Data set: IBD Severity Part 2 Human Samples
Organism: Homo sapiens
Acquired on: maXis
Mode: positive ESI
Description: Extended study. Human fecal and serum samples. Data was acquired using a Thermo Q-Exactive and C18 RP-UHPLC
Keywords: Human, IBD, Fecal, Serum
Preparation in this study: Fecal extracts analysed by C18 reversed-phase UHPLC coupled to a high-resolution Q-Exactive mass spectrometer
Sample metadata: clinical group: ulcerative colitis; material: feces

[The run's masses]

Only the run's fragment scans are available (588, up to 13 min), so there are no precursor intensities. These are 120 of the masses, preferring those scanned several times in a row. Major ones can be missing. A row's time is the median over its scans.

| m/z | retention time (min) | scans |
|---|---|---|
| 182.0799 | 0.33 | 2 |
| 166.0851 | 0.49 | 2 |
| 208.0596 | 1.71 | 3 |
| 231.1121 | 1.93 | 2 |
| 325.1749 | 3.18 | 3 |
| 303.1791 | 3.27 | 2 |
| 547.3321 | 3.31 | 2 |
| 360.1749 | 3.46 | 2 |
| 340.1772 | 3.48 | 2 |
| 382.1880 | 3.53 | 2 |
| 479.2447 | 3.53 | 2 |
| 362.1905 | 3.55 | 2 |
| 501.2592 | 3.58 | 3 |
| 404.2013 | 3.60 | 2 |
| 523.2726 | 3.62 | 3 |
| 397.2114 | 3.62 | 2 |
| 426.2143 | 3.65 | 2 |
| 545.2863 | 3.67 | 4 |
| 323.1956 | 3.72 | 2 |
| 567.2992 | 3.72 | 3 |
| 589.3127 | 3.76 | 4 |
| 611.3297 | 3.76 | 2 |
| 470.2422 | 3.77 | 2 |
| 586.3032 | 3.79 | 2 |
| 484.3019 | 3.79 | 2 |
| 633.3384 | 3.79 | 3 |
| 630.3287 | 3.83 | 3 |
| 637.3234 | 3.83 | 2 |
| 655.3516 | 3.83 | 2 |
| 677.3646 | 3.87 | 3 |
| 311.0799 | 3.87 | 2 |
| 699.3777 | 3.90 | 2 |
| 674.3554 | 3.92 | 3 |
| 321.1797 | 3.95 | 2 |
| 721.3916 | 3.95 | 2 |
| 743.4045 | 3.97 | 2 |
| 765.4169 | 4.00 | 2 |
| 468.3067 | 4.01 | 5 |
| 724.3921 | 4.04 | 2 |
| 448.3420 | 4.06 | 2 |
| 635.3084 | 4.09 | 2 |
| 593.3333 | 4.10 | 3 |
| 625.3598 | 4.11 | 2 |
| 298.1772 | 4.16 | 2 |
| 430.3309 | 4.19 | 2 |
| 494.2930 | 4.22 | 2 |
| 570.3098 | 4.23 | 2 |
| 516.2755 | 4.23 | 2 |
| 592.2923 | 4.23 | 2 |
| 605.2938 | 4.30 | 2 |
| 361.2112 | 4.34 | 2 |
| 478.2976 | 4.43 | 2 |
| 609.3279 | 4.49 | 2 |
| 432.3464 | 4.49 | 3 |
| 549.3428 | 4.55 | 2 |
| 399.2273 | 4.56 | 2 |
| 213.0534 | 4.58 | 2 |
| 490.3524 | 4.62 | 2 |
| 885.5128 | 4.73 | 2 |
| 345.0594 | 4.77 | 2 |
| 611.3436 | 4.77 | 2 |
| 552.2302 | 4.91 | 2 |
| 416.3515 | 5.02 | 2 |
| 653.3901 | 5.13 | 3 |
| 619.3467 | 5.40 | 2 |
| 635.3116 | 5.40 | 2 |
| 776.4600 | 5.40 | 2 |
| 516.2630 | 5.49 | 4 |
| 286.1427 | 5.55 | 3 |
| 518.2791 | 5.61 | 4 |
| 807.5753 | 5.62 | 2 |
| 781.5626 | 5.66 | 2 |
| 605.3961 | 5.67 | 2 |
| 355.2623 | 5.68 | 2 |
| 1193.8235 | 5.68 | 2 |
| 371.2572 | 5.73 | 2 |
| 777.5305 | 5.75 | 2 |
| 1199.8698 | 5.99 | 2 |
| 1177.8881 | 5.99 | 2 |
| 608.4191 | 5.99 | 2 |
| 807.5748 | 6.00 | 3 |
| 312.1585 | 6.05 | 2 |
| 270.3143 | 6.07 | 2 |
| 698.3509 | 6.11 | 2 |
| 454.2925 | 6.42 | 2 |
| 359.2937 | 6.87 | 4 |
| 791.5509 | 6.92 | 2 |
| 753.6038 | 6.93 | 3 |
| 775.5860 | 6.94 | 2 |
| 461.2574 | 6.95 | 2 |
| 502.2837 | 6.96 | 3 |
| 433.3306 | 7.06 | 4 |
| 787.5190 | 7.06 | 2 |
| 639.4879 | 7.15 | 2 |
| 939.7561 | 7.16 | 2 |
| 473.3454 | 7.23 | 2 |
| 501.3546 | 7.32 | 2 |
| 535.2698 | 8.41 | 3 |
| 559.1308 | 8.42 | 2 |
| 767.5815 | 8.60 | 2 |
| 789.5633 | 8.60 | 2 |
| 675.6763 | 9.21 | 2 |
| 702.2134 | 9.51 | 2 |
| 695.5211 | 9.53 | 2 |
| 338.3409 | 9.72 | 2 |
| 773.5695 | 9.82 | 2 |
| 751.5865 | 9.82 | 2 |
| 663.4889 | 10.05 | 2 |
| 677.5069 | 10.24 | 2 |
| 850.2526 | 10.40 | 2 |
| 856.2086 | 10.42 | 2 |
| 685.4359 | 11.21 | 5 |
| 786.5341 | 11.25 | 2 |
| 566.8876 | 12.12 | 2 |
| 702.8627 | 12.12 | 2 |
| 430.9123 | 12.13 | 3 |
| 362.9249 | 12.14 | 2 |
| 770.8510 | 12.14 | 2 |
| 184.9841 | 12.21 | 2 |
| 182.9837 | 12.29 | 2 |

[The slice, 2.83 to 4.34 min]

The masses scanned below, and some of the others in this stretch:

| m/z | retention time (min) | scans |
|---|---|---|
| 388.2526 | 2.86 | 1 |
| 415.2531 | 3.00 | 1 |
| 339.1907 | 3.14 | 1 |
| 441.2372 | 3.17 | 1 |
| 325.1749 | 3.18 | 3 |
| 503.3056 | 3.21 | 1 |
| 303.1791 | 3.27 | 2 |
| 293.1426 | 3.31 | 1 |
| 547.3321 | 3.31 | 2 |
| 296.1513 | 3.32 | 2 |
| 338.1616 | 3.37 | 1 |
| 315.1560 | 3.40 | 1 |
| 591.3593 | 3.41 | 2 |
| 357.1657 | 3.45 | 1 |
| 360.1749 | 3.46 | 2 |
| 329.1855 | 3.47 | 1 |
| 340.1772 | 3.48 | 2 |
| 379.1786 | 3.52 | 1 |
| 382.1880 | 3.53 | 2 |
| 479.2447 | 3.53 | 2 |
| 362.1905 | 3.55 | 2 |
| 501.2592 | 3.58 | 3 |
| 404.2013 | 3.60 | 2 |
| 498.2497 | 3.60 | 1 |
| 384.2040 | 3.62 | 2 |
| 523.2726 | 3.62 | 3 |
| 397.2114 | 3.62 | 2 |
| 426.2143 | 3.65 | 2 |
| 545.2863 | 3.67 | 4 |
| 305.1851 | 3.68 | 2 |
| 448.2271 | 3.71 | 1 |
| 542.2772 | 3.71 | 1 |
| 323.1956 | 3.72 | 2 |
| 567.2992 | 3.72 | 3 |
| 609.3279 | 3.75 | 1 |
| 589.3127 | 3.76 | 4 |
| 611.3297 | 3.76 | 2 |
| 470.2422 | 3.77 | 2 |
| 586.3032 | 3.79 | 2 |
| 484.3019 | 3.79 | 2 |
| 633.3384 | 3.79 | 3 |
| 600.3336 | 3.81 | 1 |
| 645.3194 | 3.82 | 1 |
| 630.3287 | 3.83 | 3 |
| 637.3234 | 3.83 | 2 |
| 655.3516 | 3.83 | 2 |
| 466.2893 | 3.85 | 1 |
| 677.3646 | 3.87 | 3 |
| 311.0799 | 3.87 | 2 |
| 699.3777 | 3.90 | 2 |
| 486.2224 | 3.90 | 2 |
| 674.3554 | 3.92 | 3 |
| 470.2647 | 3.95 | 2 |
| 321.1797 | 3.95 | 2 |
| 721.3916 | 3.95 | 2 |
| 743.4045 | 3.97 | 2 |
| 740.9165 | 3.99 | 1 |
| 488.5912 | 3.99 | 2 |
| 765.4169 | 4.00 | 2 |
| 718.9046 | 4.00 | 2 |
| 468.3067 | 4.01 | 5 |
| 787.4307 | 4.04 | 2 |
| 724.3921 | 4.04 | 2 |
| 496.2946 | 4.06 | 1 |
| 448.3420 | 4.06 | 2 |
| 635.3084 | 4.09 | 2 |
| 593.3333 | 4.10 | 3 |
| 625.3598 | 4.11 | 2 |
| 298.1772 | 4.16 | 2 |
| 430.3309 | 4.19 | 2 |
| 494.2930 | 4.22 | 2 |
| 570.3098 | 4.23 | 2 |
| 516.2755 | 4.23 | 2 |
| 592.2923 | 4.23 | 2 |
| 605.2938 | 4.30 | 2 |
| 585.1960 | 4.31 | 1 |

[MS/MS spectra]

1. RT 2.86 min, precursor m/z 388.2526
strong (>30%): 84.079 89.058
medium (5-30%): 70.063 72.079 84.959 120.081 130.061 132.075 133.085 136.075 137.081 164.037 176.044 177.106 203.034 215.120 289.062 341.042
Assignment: The ion is C16H38NO9+. A better scan would help confirm this. Much of the strong signal is not assigned to this ion.

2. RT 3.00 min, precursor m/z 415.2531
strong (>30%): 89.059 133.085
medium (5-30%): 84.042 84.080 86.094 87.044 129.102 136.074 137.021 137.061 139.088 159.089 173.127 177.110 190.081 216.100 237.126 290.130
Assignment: Fragments: 133.085 C6H13O3+, 89.059 C4H9O2+. Likely Nonaethylene glycol, OCCOCCOCCOCCOCCOCCOCCOCCOCCO (C18H38O10, [M+H]+). (p = 0.81).
Ranked candidates for C18H38O10 [M+H]+:
Nonaethylene glycol, OCCOCCOCCOCCOCCOCCOCCOCCOCCO (0.81)
COCOCOCCCOCOCCCOCOCCCOCCOCCO (0.03)
something else (0.16)

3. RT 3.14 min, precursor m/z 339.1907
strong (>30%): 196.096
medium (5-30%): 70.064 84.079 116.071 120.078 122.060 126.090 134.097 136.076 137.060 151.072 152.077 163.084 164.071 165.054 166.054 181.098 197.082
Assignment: Low-mass fragments fit 122.060 C7H8NO+, 84.079 C5H10N+, 70.064 C4H8N+.

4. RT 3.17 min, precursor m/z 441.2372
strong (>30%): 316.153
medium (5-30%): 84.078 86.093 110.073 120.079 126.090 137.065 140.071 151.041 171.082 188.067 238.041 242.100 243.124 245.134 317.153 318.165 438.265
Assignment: Low-mass fragments fit 126.090 C7H12NO+, 120.079 C8H10N+.

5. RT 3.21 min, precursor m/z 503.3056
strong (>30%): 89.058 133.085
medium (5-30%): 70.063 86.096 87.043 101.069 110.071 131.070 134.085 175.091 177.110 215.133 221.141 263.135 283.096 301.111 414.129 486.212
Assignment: Assigned ions: 301.111 C10H21O10+, 177.110 C8H17O4+, 133.085 C6H13O3+, 131.070 C6H11O3+, 89.058 C4H9O2+, 87.043 C4H7O2+. Likely undecaethylene glycol, OCCOCCOCCOCCOCCOCCOCCOCCOCCOCCOCCO (C22H46O12, [M+H]+). (p = 0.90). Class: Organooxygen compounds.
Ranked candidates for C22H46O12 [M+H]+:
undecaethylene glycol, OCCOCCOCCOCCOCCOCCOCCOCCOCCOCCOCCO (0.90)
something else (0.10)

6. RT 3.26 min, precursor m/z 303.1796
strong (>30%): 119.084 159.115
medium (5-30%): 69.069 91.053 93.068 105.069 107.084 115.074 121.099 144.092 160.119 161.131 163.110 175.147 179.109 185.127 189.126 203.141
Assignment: Peaks explained: 159.115 C12H15+, 119.084 C9H11+. Ion formula probably C15H27O6+. (p = 0.75)

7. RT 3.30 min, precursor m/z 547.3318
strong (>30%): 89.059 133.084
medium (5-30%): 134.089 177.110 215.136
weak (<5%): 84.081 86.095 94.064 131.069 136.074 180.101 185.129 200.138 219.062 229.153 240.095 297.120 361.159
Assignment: Likely dodecaethylene glycol, OCCOCCOCCOCCOCCOCCOCCOCCOCCOCCOCCOCCO (C24H50O13, [M+H]+). (p = 0.79).
Ranked candidates for C24H50O13 [M+H]+:
dodecaethylene glycol, OCCOCCOCCOCCOCCOCCOCCOCCOCCOCCOCCOCCO (0.79)
something else (0.21)

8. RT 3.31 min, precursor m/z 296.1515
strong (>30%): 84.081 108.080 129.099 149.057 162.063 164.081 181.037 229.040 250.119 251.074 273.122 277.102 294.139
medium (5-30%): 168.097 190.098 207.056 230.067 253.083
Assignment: Low-mass fragments fit 108.080 C7H10N+, 84.081 C5H10N+.

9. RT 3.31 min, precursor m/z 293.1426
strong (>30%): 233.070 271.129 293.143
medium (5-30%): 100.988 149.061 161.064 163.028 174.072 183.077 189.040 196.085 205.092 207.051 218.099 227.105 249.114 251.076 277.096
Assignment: Reads as calcium adduct ion (CaC15H25O3+). (p = 0.55)

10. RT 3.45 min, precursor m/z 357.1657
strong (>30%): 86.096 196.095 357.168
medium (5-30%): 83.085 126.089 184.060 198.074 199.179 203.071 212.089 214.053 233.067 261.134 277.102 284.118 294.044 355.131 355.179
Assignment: Low-mass fragments fit 86.096 C5H12N+, 83.085 C6H11+.

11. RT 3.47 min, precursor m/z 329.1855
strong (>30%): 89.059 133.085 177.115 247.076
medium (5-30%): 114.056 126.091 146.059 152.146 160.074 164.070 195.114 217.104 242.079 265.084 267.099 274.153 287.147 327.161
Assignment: Fragments: 195.114 C15H15+, 126.091 C7H12NO+. Ion formula probably C19H25N2O3+. (p = 0.56)

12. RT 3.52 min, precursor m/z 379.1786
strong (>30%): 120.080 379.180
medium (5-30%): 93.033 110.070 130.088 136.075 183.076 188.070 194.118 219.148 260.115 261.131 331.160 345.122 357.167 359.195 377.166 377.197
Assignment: Low-mass fragments fit 136.075 C8H10NO+, 120.080 C8H10N+.

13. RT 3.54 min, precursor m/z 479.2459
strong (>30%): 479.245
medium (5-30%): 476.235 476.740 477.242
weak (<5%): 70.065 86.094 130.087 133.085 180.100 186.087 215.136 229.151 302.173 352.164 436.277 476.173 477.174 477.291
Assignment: Low-mass fragments fit 133.085 C6H13O3+, 70.065 C4H8N+.

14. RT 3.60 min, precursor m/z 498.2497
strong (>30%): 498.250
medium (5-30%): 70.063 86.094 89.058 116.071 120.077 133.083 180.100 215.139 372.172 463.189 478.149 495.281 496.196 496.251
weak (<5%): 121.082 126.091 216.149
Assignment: Low-mass fragments fit 126.091 C7H12NO+, 89.058 C4H9O2+.

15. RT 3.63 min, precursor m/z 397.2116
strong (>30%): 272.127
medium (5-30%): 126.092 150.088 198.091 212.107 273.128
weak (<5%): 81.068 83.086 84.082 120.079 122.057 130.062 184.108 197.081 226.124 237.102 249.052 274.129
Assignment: The ion is C23H29N2O4+. A better scan would help confirm this. (p = 0.95)

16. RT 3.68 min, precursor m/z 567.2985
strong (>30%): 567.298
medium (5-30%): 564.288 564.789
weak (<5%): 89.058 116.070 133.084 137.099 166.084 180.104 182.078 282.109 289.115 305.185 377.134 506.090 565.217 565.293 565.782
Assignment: Low-mass fragments fit 116.070 C5H10NO2+, 89.058 C4H9O2+.

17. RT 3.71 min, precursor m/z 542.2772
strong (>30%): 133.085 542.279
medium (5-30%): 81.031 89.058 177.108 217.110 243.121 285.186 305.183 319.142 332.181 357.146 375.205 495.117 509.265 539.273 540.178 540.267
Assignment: Low-mass fragments fit 89.058 C4H9O2+.

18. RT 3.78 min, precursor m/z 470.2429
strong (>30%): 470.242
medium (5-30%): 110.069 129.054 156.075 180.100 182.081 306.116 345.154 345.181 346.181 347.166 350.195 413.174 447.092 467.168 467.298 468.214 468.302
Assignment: Low-mass fragments fit 156.075 C6H10N3O2+, 129.054 C6H9O3+.

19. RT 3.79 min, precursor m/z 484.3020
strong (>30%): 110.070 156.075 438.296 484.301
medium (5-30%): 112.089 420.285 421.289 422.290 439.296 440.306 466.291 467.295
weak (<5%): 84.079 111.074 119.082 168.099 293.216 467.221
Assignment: Mass differences fit CH2O2 to 438.296, CH2O2 + H2O to 420.285. Low-mass fragments fit 110.070 C5H8N3+. Tentative formulas, best first: C25H38N7O3+, score 0.11.

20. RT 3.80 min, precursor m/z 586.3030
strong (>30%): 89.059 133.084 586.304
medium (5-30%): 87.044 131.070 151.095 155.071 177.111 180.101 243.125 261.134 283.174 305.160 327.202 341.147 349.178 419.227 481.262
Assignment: Low-mass fragments fit 131.070 C6H11O3+, 89.059 C4H9O2+, 87.044 C4H7O2+.

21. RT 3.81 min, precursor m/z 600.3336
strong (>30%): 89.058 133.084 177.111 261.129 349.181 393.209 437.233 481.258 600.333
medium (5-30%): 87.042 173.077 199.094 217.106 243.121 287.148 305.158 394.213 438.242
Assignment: Low-mass fragments fit 89.058 C4H9O2+, 87.042 C4H7O2+.

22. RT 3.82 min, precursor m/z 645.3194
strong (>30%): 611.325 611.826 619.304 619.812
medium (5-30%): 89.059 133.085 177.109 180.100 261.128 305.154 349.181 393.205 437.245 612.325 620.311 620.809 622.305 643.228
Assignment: Mass differences fit H2S to 611.325. Low-mass fragments fit 89.059 C4H9O2+.

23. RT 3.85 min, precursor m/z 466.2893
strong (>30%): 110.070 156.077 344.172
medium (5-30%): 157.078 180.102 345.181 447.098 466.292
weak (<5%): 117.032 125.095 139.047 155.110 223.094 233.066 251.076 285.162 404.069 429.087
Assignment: Fragment formulas: 125.095 C8H13O+, 110.070 C5H8N3+. Ion formula probably C24H40N3O6+. (p = 0.62)

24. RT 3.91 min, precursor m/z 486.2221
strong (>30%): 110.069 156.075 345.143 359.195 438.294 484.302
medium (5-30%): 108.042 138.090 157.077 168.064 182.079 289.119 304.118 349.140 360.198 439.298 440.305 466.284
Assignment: Low-mass fragments fit 156.075 C6H10N3O2+, 110.069 C5H8N3+.

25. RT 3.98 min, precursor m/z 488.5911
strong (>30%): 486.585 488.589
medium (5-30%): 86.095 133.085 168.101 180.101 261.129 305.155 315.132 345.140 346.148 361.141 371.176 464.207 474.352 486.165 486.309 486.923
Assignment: Low-mass fragments fit 168.101 C9H14NO2+, 133.085 C6H13O3+, 86.095 C5H12N+.

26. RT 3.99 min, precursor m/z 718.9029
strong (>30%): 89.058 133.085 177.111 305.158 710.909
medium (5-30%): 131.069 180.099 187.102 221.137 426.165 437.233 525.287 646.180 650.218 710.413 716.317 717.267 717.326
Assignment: Low-mass fragments fit 131.069 C6H11O3+, 89.058 C4H9O2+.

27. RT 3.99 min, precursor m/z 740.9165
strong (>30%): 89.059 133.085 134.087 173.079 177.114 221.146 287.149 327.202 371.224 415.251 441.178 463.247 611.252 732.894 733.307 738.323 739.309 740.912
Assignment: Low-mass fragments fit 133.085 C6H13O3+, 89.059 C4H9O2+.

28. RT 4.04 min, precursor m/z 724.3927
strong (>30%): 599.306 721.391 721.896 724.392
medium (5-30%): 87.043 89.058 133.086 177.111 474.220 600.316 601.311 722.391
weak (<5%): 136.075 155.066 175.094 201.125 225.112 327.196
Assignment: Low-mass fragments fit 136.075 C8H10NO+, 133.086 C6H13O3+, 89.058 C4H9O2+, 87.043 C4H7O2+.

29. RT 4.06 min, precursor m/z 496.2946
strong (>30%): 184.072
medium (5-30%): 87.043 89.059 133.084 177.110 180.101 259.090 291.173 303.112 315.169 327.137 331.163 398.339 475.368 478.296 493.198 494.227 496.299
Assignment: Low-mass fragments fit 89.059 C4H9O2+, 87.043 C4H7O2+.

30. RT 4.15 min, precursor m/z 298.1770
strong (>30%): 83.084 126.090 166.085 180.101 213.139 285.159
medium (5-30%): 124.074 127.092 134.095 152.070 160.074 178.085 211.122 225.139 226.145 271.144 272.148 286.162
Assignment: Low-mass fragments fit 152.070 C8H10NO2+, 134.095 C9H12N+, 83.084 C6H11+.

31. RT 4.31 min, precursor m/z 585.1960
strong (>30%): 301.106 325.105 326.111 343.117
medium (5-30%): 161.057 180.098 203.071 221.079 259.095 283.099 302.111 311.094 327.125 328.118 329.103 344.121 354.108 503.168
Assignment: Assigned product ions: 329.103 C11H21O11+, 325.105 C19H17O5+, 283.099 C10H19O9+. Ion formula probably C30H33O12+.

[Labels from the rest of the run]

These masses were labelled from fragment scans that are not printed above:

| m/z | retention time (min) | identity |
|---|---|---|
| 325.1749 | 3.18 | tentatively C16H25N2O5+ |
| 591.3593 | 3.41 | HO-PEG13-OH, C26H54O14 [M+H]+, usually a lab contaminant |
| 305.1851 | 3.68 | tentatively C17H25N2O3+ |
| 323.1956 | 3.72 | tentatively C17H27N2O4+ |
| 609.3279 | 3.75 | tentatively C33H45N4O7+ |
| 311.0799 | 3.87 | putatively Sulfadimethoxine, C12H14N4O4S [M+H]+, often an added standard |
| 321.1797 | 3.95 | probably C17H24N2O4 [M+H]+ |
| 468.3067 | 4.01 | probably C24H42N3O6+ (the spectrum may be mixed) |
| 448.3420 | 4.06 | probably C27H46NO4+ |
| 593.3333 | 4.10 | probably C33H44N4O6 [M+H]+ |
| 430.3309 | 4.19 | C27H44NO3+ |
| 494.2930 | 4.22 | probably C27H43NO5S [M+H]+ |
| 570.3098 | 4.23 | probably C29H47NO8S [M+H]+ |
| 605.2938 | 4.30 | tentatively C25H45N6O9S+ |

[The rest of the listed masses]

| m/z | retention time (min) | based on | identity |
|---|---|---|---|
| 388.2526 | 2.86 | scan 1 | probably C16H38NO9+ (the spectrum may be mixed) |
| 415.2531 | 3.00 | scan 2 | likely Nonaethylene glycol, C18H38O10 [M+H]+, usually a lab contaminant |
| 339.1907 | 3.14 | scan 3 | unlabelled |
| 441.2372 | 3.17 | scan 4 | unlabelled |
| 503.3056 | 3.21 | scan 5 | likely undecaethylene glycol, C22H46O12 [M+H]+, usually a lab contaminant |
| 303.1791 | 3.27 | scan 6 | tentatively C15H27O6+ |
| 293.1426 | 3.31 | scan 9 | probably a calcium adduct ion |
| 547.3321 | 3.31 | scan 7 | likely dodecaethylene glycol, C24H50O13 [M+H]+, usually a lab contaminant |
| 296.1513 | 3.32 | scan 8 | unlabelled |
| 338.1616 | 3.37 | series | probably an ethoxylated polymer, in a series 44.026 Da apart in neutral mass |
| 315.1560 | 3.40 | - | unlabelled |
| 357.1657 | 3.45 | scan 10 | unlabelled |
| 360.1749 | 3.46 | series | probably an ethoxylated polymer, in a series 44.026 Da apart in neutral mass |
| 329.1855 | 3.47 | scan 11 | tentatively C19H25N2O3+ |
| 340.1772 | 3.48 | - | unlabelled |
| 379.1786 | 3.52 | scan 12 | unlabelled |
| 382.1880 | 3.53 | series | probably an ethoxylated polymer, in a series 44.026 Da apart in neutral mass |
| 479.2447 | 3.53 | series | probably an ethoxylated polymer, in a series 44.026 Da apart in neutral mass |
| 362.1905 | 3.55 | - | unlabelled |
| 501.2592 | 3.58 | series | probably an ethoxylated polymer, in a series 44.026 Da apart in neutral mass |
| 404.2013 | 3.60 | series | probably an ethoxylated polymer, in a series 44.026 Da apart in neutral mass |
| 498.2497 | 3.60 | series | probably an ethoxylated polymer, in a series 44.026 Da apart in neutral mass |
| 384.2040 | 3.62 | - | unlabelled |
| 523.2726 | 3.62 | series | probably an ethoxylated polymer, in a series 44.026 Da apart in neutral mass |
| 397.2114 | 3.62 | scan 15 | probably C23H29N2O4+ |
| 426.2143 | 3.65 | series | probably an ethoxylated polymer, in a series 44.026 Da apart in neutral mass |
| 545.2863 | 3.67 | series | probably an ethoxylated polymer, in a series 44.026 Da apart in neutral mass |
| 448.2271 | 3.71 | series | probably an ethoxylated polymer, in a series 44.026 Da apart in neutral mass |
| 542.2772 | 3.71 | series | probably an ethoxylated polymer, in a series 44.026 Da apart in neutral mass |
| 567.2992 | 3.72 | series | probably an ethoxylated polymer, in a series 44.026 Da apart in neutral mass |
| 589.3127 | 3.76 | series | probably an ethoxylated polymer, in a series 44.026 Da apart in neutral mass |
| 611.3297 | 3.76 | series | probably an ethoxylated polymer, in a series 44.026 Da apart in neutral mass |
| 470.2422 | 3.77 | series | probably an ethoxylated polymer, in a series 44.026 Da apart in neutral mass |
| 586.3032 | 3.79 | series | probably an ethoxylated polymer, in a series 44.026 Da apart in neutral mass |
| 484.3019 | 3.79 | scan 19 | unlabelled |
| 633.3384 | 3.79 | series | probably an ethoxylated polymer, in a series 44.026 Da apart in neutral mass |
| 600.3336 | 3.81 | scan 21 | unlabelled |
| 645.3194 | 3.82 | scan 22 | unlabelled |
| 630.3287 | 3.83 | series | probably an ethoxylated polymer, in a series 44.026 Da apart in neutral mass |
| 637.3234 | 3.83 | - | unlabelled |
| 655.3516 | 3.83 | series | probably an ethoxylated polymer, in a series 44.026 Da apart in neutral mass |
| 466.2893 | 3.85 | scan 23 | tentatively C24H40N3O6+ |
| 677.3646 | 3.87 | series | probably an ethoxylated polymer, in a series 44.026 Da apart in neutral mass |
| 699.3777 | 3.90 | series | probably an ethoxylated polymer, in a series 44.026 Da apart in neutral mass |
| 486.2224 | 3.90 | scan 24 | unlabelled |
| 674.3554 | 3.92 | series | probably an ethoxylated polymer, in a series 44.026 Da apart in neutral mass |
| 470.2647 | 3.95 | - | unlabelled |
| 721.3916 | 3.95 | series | probably an ethoxylated polymer, in a series 44.026 Da apart in neutral mass |
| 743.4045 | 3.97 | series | probably an ethoxylated polymer, in a series 44.026 Da apart in neutral mass |
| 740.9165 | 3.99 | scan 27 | unlabelled |
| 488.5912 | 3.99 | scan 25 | unlabelled |
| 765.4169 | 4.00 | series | probably an ethoxylated polymer, in a series 44.026 Da apart in neutral mass |
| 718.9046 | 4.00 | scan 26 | unlabelled |
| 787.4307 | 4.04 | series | probably an ethoxylated polymer, in a series 44.026 Da apart in neutral mass |
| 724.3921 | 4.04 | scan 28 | unlabelled |
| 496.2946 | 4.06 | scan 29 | unlabelled |
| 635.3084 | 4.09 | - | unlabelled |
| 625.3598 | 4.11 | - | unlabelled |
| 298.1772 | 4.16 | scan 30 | unlabelled |
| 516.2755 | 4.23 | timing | probably [M+Na]+ of the molecule that gives 494.2930 (C27H43NO5S) |
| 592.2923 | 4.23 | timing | probably [M+Na]+ of the molecule that gives 570.3098 (C29H47NO8S) |
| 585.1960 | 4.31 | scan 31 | tentatively C30H33O12+ |

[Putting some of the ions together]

- At 4.22 min, 2 masses probably come from one molecule, C27H43NO5S: 494.2930 [M+H]+ and 516.2755 [M+Na]+.
- At 4.23 min, 2 masses probably come from one molecule, C29H47NO8S: 570.3098 [M+H]+ and 592.2923 [M+Na]+.